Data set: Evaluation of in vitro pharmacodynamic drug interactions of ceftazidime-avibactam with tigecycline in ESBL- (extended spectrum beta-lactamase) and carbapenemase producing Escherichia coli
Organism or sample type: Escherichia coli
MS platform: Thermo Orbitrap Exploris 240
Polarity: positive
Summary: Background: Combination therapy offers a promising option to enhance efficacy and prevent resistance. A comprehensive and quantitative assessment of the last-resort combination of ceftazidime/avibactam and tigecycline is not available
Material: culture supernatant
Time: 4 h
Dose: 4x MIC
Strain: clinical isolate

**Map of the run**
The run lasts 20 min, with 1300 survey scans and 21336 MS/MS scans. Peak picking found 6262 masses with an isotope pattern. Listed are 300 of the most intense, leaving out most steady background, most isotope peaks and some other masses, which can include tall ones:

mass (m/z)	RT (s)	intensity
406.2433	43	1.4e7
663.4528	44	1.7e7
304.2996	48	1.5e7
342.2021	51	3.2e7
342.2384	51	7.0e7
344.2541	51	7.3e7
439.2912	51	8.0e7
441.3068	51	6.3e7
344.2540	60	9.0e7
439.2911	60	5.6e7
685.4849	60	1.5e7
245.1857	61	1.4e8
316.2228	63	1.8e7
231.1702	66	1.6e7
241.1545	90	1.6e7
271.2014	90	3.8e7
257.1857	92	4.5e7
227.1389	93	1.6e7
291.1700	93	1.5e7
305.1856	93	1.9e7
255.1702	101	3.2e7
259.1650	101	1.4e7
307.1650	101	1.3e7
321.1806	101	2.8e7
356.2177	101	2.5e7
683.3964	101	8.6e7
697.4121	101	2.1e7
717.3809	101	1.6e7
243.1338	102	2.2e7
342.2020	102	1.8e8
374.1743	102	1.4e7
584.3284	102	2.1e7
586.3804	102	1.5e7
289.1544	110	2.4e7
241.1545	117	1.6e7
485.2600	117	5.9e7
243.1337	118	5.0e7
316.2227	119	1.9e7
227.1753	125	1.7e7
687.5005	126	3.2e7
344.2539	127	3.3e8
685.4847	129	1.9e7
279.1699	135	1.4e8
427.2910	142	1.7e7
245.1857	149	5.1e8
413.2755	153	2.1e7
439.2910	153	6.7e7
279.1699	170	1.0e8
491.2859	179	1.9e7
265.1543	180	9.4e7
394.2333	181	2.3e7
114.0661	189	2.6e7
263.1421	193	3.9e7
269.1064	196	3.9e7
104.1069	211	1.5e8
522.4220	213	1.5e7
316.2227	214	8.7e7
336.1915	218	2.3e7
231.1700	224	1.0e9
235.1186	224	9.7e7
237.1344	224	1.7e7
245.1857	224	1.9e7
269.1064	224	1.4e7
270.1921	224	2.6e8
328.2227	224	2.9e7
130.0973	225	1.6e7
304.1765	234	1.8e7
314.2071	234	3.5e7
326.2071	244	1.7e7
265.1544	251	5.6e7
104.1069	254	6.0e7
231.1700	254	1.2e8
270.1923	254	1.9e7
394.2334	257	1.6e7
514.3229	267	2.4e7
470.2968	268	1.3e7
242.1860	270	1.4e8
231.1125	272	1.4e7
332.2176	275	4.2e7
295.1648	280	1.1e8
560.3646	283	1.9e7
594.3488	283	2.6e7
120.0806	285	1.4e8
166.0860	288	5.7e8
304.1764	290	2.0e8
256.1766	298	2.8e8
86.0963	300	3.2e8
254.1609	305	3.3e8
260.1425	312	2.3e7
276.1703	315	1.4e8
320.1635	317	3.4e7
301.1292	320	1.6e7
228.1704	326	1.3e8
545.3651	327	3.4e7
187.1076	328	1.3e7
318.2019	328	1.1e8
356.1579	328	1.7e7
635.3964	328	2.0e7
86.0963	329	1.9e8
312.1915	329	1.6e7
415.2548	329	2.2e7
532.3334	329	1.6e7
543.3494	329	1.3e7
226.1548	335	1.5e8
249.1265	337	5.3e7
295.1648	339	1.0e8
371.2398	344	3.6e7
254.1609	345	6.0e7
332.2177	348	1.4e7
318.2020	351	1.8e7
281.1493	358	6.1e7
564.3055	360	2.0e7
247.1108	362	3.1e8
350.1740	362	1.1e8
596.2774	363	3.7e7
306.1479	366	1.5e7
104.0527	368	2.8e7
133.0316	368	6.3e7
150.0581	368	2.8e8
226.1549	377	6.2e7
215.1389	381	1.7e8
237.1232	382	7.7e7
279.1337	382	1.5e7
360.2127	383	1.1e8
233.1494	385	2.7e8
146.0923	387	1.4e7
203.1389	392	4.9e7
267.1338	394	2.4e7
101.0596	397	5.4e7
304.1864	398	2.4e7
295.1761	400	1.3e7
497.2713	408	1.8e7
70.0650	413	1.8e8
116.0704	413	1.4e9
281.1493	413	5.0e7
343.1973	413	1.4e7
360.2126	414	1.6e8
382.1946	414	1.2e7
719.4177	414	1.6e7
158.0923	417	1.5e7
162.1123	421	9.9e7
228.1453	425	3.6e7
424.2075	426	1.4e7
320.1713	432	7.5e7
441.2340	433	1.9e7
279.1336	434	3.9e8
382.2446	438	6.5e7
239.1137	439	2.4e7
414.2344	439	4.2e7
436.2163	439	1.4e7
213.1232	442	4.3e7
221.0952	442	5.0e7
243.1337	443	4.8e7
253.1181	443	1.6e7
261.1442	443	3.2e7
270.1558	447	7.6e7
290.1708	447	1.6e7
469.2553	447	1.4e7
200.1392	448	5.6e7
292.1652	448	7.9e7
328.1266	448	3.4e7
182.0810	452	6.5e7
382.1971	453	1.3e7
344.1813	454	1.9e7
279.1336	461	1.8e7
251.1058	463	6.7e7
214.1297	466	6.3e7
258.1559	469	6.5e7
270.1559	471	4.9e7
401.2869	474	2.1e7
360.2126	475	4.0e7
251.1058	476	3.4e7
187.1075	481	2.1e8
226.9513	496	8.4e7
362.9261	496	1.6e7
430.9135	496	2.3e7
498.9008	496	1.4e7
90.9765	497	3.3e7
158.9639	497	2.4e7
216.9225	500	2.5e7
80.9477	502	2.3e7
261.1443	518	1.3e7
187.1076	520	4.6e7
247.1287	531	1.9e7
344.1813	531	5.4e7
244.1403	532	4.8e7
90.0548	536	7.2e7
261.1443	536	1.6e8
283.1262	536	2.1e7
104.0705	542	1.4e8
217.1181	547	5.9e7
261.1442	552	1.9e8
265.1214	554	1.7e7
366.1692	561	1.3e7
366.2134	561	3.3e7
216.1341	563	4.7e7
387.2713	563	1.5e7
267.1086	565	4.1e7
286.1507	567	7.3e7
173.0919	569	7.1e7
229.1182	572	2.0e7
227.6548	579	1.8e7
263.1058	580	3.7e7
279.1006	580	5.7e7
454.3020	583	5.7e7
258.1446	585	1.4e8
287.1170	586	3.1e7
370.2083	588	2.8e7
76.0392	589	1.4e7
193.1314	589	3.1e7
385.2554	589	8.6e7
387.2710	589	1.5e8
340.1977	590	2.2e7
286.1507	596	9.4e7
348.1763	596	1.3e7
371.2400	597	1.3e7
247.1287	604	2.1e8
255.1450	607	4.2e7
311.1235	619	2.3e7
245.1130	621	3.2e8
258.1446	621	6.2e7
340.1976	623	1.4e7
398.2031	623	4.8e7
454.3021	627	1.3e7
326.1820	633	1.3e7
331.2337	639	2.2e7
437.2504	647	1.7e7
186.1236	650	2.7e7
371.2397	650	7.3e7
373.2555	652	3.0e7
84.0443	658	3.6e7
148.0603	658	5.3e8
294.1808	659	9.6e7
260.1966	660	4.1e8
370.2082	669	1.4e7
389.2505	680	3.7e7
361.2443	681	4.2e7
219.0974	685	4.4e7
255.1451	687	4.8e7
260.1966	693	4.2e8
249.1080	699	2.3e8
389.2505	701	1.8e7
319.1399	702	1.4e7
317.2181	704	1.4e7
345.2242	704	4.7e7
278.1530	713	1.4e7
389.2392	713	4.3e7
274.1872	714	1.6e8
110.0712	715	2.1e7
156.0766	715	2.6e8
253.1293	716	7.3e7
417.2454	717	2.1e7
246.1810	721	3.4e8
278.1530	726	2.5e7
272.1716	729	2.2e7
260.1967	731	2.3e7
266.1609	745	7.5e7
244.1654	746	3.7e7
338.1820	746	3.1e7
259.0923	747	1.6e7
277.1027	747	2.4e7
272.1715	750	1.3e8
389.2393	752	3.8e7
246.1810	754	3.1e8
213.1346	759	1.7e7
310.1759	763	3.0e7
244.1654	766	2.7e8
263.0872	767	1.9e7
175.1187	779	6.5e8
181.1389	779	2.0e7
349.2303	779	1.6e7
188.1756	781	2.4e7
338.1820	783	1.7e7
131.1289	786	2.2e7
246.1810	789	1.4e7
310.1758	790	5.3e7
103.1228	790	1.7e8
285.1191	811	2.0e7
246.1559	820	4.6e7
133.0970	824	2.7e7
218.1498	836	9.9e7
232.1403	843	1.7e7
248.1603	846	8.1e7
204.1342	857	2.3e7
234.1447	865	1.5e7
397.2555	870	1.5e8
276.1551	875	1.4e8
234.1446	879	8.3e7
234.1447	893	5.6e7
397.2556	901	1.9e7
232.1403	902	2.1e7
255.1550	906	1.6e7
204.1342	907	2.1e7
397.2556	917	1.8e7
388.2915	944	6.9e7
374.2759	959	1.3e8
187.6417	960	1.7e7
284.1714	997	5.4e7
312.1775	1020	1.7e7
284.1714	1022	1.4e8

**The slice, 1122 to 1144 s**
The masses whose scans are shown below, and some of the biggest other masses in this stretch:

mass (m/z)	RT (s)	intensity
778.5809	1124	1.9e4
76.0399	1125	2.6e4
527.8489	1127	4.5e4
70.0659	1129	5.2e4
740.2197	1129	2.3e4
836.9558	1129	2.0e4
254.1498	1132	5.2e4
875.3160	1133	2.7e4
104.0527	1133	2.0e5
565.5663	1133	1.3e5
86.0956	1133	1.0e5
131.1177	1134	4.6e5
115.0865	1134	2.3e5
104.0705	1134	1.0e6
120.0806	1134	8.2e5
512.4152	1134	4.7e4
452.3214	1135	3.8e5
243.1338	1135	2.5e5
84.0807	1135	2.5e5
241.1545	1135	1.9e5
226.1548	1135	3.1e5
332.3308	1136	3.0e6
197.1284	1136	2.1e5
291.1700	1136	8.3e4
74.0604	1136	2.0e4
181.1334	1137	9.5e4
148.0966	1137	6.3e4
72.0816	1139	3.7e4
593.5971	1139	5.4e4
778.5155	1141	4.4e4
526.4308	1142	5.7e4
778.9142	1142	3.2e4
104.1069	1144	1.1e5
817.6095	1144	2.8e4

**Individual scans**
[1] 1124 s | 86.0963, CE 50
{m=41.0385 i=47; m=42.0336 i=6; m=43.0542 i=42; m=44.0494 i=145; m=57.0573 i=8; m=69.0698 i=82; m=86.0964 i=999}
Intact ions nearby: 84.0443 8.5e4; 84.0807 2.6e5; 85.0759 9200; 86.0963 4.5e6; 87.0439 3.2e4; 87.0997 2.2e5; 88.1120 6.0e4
Composition C5H12N+; not identified further. Possibly formed in the source.
Fragment ions:
  86.0964 C5H12N+ precursor
  69.0698 C5H9+ (NH3 lost)
  44.0494 C2H6N+ (C3H6 lost)
  43.0542 C3H7+ (C2H5N lost)
  42.0336 C2H4N+ (C3H8 lost)
  41.0385 C3H5+ (C2H7N lost)

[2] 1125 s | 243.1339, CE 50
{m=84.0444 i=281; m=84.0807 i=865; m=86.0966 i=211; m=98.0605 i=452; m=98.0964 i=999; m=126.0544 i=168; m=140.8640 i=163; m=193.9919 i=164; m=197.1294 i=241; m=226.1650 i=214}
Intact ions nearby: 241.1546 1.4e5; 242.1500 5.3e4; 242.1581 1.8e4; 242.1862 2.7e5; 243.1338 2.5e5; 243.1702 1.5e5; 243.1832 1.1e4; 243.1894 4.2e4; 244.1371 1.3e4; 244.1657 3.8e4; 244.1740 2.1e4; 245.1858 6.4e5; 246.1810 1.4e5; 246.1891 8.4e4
Composition C11H19N2O4+; not identified further.
Fragment ions:
  126.0544 C6H8NO2+
  98.0964 C6H12N+
  98.0605 C5H8NO+
  86.0966 C5H12N+
  84.0807 C5H10N+
  84.0444 C4H6NO+

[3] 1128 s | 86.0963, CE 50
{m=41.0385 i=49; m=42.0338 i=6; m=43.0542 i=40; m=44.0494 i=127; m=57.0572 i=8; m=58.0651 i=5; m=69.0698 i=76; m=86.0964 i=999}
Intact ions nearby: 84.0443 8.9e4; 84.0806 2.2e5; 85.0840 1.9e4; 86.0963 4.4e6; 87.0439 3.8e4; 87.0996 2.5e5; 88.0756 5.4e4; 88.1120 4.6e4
Composition C5H12N+; not identified further. Possibly formed in the source.
Fragment ions:
  86.0964 C5H12N+ precursor
  69.0698 C5H9+ (NH3 lost)
  44.0494 C2H6N+ (C3H6 lost)
  43.0542 C3H7+ (C2H5N lost)
  42.0338 C2H4N+ (C3H8 lost)
  41.0385 C3H5+ (C2H7N lost)

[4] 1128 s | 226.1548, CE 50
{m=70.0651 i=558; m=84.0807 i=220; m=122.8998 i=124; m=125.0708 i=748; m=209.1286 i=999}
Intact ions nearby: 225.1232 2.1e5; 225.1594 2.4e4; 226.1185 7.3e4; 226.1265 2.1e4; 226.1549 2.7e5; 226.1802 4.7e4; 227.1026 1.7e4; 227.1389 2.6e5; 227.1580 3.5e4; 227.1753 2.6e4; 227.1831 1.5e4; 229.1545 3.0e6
Ion C11H20N3O2+, likely [M+H]+ of C11H19N3O2; structure open.
Fragment ions:
  209.1286 C11H17N2O2+ (NH3 lost)
  125.0708 C6H9N2O+
  84.0807 C5H10N+
  70.0651 C4H8N+

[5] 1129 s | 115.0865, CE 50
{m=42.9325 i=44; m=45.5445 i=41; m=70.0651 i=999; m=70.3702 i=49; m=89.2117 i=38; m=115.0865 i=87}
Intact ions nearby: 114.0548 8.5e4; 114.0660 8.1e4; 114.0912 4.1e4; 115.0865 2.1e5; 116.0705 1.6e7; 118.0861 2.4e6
Ion C5H11N2O+, likely [M+H]+ of C5H10N2O; structure open. This scan alone may not settle the call.
Fragment ions:
  115.0865 C5H11N2O+ precursor
  70.0651 C4H8N+ (CH3NO lost)
Structure candidates for C5H10N2O [M+H]+, most likely first:
  prolinamide, NC(=O)C1CCCN1 29%
  3-aminopiperidin-2-one, NC1CCCNC1=O 3%
  none of these 68%

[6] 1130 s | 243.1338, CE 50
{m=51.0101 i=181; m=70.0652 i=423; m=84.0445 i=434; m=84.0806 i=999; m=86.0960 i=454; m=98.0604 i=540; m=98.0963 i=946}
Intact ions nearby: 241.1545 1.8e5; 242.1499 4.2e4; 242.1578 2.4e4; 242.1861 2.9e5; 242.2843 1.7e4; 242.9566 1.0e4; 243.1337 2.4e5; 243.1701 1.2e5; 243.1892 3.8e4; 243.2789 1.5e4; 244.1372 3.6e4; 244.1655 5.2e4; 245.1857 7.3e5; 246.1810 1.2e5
Composition C11H19N2O4+; not identified further.
Fragment ions:
  98.0963 C6H12N+
  98.0604 C5H8NO+
  86.0960 C5H12N+
  84.0806 C5H10N+
  84.0445 C4H6NO+
  70.0652 C4H8N+
  51.0101 C3HN+•

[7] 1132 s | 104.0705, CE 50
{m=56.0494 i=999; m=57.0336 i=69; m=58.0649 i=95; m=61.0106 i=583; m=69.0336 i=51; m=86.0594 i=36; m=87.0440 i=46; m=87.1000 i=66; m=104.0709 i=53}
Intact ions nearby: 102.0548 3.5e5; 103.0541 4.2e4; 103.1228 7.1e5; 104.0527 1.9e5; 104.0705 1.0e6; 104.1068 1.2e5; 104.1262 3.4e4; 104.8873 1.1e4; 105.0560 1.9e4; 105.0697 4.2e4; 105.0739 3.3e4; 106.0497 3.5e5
Ion C4H10NO2+, likely [M+H]+ of C4H9NO2; structure open.
Fragment ions:
  104.0709 C4H10NO2+ precursor
  87.0440 C4H7O2+ (NH3 lost)
  69.0336 C4H5O+ (H2O + NH3 lost)
  58.0649 C3H8N+ (CH2O2 lost)
  57.0336 C3H5O+ (CH5NO lost)
  56.0494 C3H6N+ (CH4O2 lost)
Structure candidates for C4H9NO2 [M+H]+, most likely first:
  (3-aminooxetan-3-yl)methanol, NC1(CO)COC1 11%
  none of these 89%

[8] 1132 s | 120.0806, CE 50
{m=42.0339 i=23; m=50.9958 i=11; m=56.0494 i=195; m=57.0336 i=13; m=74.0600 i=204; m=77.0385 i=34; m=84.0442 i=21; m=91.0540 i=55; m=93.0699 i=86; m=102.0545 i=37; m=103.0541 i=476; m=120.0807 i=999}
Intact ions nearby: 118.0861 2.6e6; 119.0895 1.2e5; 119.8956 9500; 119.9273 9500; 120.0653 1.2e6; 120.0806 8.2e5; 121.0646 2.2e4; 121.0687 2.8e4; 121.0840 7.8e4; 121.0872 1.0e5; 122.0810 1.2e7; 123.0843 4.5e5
Composition C8H10N+; not identified further. Possibly formed in the source.
Fragment ions:
  120.0807 C8H10N+ precursor
  103.0541 C8H7+ (NH3 lost)
  93.0699 C7H9+ (HCN lost)
  91.0540 C7H7+ (CH3N lost)
  77.0385 C6H5+ (C2H5N lost)
  56.0494 C3H6N+ (C5H4 lost)
  42.0339 C2H4N+ (C6H6 lost)

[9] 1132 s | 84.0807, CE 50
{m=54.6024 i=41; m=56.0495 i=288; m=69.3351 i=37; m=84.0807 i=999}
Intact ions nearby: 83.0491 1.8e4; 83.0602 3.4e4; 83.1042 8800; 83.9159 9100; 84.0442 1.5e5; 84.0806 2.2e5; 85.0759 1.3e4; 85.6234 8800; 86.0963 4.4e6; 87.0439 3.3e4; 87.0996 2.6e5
Composition C5H10N+; not identified further. This scan alone may not settle the call.
Fragment ions:
  84.0807 C5H10N+ precursor
  56.0495 C3H6N+ (C2H4 lost)

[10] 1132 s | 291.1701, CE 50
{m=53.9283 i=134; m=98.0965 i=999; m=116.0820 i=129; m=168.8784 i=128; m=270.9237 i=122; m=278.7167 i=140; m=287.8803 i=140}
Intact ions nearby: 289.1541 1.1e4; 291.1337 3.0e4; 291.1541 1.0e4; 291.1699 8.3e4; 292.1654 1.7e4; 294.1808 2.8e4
Ion C16H23N2O3+, likely [M+H]+ of C16H22N2O3; structure open.
Fragment ions:
  98.0965 C6H12N+
Structure candidates for C16H22N2O3 [M+H]+, most likely first:
  ethyl piperidinoacetylaminobenzoate, CCOC(=O)c1ccc(NC(=O)CN2CCCCC2)cc1 49%
  none of these 51%

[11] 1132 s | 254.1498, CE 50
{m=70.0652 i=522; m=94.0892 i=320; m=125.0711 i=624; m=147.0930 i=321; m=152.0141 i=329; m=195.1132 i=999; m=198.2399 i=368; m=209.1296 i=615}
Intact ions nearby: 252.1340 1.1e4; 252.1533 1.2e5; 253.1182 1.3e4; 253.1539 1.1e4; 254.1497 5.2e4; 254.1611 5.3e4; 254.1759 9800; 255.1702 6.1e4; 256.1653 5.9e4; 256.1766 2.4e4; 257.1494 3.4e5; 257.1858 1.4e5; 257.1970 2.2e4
Composition C12H20N3O3+; not identified further. This scan alone may not settle the call. The spectrum may be mixed.
Fragment ions:
  195.1132 C10H15N2O2+ (C2H5NO lost)
  125.0711 C6H9N2O+
  70.0652 C4H8N+

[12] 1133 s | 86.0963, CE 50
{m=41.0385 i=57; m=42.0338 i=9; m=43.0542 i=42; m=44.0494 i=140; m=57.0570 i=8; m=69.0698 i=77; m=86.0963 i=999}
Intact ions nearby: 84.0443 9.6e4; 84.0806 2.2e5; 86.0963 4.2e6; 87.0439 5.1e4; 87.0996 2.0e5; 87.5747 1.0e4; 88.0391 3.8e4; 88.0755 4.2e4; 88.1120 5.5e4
Composition C5H12N+; not identified further. Possibly formed in the source.
Fragment ions:
  86.0963 C5H12N+ precursor
  69.0698 C5H9+ (NH3 lost)
  44.0494 C2H6N+ (C3H6 lost)
  43.0542 C3H7+ (C2H5N lost)
  42.0338 C2H4N+ (C3H8 lost)
  41.0385 C3H5+ (C2H7N lost)

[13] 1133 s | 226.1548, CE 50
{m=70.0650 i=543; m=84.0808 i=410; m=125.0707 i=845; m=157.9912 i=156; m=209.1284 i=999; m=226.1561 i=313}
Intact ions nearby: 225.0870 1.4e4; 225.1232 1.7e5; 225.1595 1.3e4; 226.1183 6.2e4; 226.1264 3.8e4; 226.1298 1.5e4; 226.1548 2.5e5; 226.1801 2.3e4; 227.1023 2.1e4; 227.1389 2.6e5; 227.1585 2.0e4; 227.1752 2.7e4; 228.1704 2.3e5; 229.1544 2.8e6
Ion C11H20N3O2+, likely [M+H]+ of C11H19N3O2; structure open.
Fragment ions:
  226.1561 C11H20N3O2+ precursor
  209.1284 C11H17N2O2+ (NH3 lost)
  125.0707 C6H9N2O+
  84.0808 C5H10N+
  70.0650 C4H8N+

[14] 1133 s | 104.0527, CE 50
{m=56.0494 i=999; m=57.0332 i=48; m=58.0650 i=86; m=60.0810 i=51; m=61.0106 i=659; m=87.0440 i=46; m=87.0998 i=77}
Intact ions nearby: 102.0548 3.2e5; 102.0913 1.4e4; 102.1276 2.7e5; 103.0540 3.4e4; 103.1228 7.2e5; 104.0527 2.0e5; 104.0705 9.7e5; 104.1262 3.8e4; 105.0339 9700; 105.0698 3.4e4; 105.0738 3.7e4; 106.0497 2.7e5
Composition C4H10NS+; not identified further. Possibly formed in the source.
Fragment ions:
  61.0106 C2H5S+ (C2H5N lost)
  60.0810 C3H10N+ (CS lost)
  58.0650 C3H8N+ (CH2S lost)
  56.0494 C3H6N+ (CH4S lost)

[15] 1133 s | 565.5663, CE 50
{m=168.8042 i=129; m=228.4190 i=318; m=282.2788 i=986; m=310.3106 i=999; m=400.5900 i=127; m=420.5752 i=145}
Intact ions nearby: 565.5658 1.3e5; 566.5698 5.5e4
Composition C36H73N2O2+; not identified further.
Fragment ions:
  310.3106 C20H40NO+
  282.2788 C18H36NO+
Structure candidates for C36H72N2O2 [M+H]+, most likely first:
  N-[2-(hexadecanoylamino)ethyl]octadecanamide, CCCCCCCCCCCCCCCCCC(=O)NCCNC(=O)CCCCCCCCCCCCCCC 37%
  N-[4-(hexadecanoylamino)butyl]hexadecanamide, CCCCCCCCCCCCCCCC(=O)NCCCCNC(=O)CCCCCCCCCCCCCCC 3%
  none of these 60%

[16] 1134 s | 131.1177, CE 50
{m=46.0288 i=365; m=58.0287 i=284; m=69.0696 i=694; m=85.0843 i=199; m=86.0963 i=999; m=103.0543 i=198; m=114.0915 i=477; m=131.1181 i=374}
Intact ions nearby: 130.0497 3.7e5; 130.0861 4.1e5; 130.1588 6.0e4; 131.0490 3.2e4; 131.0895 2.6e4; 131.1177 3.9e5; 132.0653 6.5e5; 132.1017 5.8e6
Ion C6H15N2O+, likely [M+H]+ of C6H14N2O; structure open.
Fragment ions:
  131.1181 C6H15N2O+ precursor
  114.0915 C6H12NO+ (NH3 lost)
  86.0963 C5H12N+ (CH3NO lost)
  69.0696 C5H9+ (CH6N2O lost)
  58.0287 C2H4NO+ (C4H11N lost)
  46.0288 CH4NO+ (C5H11N lost)
Structure candidates for C6H14N2O [M+H]+, most likely first:
  N-(5-aminopentyl)formamide, NCCCCCNC=O 45%
  none of these 55%

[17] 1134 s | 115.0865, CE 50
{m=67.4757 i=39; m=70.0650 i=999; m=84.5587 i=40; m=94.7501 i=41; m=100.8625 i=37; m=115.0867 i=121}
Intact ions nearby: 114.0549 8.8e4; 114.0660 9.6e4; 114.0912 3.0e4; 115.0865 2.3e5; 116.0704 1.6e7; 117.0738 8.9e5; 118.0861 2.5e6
Composition C5H11N2O+; not identified further. This scan alone may not settle the call.
Fragment ions:
  115.0867 C5H11N2O+ precursor
  70.0650 C4H8N+ (CH3NO lost)

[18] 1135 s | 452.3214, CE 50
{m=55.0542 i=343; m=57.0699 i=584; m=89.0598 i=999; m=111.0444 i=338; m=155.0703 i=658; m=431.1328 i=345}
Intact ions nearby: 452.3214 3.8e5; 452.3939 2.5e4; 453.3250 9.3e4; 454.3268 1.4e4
[M+NH4]+ of C22H42O8: Bis[2-(2-butoxyethoxy)ethyl] hexandioate, CCCCOCCOCCOC(=O)CCCCC(=O)OCCOCCOCCCC, or an isomer much like it.
Fragment ions:
  155.0703 C8H11O3+
  111.0444 C6H7O2+
  89.0598 C4H9O2+
  57.0699 C4H9+
  55.0542 C4H7+
Structure candidates for C22H42O8 [M+NH4]+, most likely first:
  Bis[2-(2-butoxyethoxy)ethyl] hexandioate, CCCCOCCOCCOC(=O)CCCCC(=O)OCCOCCOCCCC 45%
  none of these 55%

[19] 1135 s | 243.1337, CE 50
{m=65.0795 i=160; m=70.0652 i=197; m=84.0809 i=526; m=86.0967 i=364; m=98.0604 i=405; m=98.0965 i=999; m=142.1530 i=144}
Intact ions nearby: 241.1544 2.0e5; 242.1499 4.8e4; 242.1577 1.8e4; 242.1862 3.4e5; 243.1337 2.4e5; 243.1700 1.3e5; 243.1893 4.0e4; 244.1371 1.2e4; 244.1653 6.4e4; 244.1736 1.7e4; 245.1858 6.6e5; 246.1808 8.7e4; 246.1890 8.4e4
Composition C11H19N2O4+; not identified further.
Fragment ions:
  98.0965 C6H12N+
  98.0604 C5H8NO+
  86.0967 C5H12N+
  84.0809 C5H10N+
  70.0652 C4H8N+

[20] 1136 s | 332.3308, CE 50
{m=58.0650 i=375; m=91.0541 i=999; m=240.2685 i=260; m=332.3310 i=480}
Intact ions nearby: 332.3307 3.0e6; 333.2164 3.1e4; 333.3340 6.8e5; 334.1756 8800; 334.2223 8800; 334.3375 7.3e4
Composition C23H42N+; not identified further.
Fragment ions:
  332.3310 C23H42N+ precursor
  240.2685 C16H34N+ (C7H8 lost)
  91.0541 C7H7+
  58.0650 C3H8N+

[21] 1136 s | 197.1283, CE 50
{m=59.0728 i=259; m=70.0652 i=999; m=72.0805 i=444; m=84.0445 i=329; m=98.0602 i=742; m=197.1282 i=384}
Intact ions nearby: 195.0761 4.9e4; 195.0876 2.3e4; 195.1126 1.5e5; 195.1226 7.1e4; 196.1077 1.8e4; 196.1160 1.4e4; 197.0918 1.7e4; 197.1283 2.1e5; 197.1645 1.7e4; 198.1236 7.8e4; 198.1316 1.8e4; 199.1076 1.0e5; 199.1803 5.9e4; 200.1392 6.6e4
Composition C10H17N2O2+; not identified further.
Fragment ions:
  197.1282 C10H17N2O2+ precursor
  98.0602 C5H8NO+ (C5H9NO lost)
  84.0445 C4H6NO+
  72.0805 C4H10N+
  70.0652 C4H8N+

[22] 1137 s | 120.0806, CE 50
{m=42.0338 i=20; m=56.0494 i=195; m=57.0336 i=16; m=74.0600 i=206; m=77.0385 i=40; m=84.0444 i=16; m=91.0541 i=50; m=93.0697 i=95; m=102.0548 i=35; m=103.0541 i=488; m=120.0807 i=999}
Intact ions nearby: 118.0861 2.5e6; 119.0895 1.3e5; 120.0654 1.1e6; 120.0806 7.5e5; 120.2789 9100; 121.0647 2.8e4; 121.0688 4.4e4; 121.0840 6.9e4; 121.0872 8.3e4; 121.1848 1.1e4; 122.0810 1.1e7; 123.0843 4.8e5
Composition C8H10N+; not identified further. Possibly formed in the source.
Fragment ions:
  120.0807 C8H10N+ precursor
  103.0541 C8H7+ (NH3 lost)
  93.0697 C7H9+ (HCN lost)
  91.0541 C7H7+ (CH3N lost)
  77.0385 C6H5+ (C2H5N lost)
  56.0494 C3H6N+ (C5H4 lost)
  42.0338 C2H4N+ (C6H6 lost)

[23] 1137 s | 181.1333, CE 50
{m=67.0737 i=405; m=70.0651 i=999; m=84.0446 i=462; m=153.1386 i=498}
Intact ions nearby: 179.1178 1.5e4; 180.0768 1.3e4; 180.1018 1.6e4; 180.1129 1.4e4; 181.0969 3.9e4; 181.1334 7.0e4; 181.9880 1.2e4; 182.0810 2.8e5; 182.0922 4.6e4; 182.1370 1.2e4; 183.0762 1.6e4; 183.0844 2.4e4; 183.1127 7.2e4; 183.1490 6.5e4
Composition C10H17N2O+; not identified further.
Fragment ions:
  153.1386 C9H17N2+ (CO lost)
  84.0446 C4H6NO+ (C6H11N lost)
  70.0651 C4H8N+

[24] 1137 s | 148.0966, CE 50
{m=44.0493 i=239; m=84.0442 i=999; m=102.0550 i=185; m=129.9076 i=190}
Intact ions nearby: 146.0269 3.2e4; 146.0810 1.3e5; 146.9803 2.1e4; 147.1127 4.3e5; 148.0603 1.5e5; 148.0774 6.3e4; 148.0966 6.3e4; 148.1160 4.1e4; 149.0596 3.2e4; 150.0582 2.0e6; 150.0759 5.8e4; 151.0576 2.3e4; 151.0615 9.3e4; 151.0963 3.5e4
Composition C6H14NO3+; not identified further.
Fragment ions:
  102.0550 C4H8NO2+ (C2H6O lost)
  84.0442 C4H6NO+
  44.0493 C2H6N+

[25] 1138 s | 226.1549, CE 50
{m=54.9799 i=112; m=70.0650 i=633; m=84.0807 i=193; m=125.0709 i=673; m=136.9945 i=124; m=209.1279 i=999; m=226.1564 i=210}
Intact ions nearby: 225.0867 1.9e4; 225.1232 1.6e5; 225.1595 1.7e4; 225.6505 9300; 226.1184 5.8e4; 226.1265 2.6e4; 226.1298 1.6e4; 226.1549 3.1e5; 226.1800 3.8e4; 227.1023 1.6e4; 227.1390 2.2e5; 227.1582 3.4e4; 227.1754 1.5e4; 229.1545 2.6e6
Ion C11H20N3O2+, likely [M+H]+ of C11H19N3O2; structure open.
Fragment ions:
  226.1564 C11H20N3O2+ precursor
  209.1279 C11H17N2O2+ (NH3 lost)
  125.0709 C6H9N2O+
  84.0807 C5H10N+
  70.0650 C4H8N+

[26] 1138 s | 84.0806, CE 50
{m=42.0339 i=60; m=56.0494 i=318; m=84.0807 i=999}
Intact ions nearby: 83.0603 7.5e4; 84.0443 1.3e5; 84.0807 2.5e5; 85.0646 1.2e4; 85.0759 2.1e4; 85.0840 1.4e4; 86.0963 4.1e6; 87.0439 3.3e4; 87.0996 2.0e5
Composition C5H10N+; not identified further.
Fragment ions:
  84.0807 C5H10N+ precursor
  56.0494 C3H6N+ (C2H4 lost)
  42.0339 C2H4N+ (C3H6 lost)

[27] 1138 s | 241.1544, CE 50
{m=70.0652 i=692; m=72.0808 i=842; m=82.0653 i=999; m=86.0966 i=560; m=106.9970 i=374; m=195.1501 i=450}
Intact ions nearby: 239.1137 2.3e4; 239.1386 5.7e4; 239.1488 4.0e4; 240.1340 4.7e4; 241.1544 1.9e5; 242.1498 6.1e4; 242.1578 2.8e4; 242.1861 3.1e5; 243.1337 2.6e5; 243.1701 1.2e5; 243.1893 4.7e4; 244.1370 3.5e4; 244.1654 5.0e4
Composition C12H21N2O3+; not identified further.
Fragment ions:
  86.0966 C5H12N+
  82.0653 C5H8N+
  72.0808 C4H10N+
  70.0652 C4H8N+

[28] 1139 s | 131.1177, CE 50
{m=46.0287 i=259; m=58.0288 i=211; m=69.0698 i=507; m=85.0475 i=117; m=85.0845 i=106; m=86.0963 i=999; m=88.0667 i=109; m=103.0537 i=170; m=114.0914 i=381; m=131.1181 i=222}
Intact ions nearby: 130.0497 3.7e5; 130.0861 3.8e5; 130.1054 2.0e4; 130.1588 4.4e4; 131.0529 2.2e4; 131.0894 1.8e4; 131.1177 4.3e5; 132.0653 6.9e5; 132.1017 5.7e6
Ion C6H15N2O+, likely [M+H]+ of C6H14N2O; structure open. Class: Carboxylic acids and derivatives.
Fragment ions:
  131.1181 C6H15N2O+ precursor
  114.0914 C6H12NO+ (NH3 lost)
  86.0963 C5H12N+ (CH3NO lost)
  69.0698 C5H9+ (CH6N2O lost)
  58.0288 C2H4NO+ (C4H11N lost)
  46.0287 CH4NO+ (C5H11N lost)
Structure candidates for C6H14N2O [M+H]+, most likely first:
  N-(5-aminopentyl)formamide, NCCCCCNC=O 45%
  none of these 55%

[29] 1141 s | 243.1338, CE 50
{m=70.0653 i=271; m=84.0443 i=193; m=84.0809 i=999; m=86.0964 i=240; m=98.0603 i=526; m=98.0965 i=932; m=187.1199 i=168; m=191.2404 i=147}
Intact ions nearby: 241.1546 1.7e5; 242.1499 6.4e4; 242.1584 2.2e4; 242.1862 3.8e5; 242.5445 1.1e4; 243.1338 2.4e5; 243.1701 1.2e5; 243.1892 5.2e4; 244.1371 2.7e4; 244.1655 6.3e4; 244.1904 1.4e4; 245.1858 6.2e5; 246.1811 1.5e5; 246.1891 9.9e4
Composition C11H19N2O4+; not identified further.
Fragment ions:
  98.0965 C6H12N+
  98.0603 C5H8NO+
  86.0964 C5H12N+
  84.0809 C5H10N+
  84.0443 C4H6NO+
  70.0653 C4H8N+

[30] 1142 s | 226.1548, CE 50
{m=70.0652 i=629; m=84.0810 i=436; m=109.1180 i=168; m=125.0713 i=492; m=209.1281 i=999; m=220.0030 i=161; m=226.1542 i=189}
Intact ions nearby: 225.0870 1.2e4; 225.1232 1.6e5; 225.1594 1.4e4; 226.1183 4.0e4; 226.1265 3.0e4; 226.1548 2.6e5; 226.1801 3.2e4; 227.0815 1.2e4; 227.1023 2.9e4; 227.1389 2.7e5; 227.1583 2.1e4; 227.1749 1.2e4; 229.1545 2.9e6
Ion C11H20N3O2+, likely [M+H]+ of C11H19N3O2; structure open.
Fragment ions:
  226.1542 C11H20N3O2+ precursor
  209.1281 C11H17N2O2+ (NH3 lost)
  125.0713 C6H9N2O+
  84.0810 C5H10N+
  70.0652 C4H8N+

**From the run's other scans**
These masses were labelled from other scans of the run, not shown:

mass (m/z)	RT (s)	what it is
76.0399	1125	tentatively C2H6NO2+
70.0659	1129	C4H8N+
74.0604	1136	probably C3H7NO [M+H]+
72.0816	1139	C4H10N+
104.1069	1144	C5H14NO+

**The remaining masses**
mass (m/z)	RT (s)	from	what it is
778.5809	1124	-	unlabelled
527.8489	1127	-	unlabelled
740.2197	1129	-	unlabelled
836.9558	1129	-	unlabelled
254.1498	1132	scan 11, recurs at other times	probably C12H20N3O3+ (the spectrum may be mixed) (perhaps background, or a peak's tail)
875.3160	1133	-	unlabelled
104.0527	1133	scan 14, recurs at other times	C4H10NS+ (perhaps background, or a peak's tail)
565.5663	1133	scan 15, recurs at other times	C36H73N2O2+ (perhaps background, or a peak's tail)
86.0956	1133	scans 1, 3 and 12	C5H12N+
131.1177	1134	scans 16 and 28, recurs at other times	probably C6H14N2O [M+H]+ (perhaps background, or a peak's tail)
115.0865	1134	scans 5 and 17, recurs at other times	probably C5H10N2O [M+H]+ (perhaps background, or a peak's tail)
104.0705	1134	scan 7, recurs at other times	probably C4H9NO2 [M+H]+ (perhaps background, or a peak's tail)
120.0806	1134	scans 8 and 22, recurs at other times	C8H10N+ (perhaps background, or a peak's tail)
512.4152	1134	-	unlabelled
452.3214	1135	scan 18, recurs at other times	Bis[2-(2-butoxyethoxy)ethyl] hexandioate or an isomer, C22H42O8 [M+NH4]+, usually a lab contaminant (perhaps background, or a peak's tail)
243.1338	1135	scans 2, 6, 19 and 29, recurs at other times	C11H19N2O4+ (perhaps background, or a peak's tail)
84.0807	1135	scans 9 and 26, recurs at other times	probably C5H10N+ (perhaps background, or a peak's tail)
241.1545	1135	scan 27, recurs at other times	C12H21N2O3+ (perhaps background, or a peak's tail)
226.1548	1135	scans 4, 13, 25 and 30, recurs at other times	probably C11H19N3O2 [M+H]+ (perhaps background, or a peak's tail)
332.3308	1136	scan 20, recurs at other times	C23H42N+ (perhaps background, or a peak's tail)
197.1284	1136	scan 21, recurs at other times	C10H17N2O2+ (perhaps background, or a peak's tail)
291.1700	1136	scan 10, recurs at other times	probably C16H22N2O3 [M+H]+ (perhaps background, or a peak's tail)
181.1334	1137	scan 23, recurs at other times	C10H17N2O+ (perhaps background, or a peak's tail)
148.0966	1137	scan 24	C6H14NO3+
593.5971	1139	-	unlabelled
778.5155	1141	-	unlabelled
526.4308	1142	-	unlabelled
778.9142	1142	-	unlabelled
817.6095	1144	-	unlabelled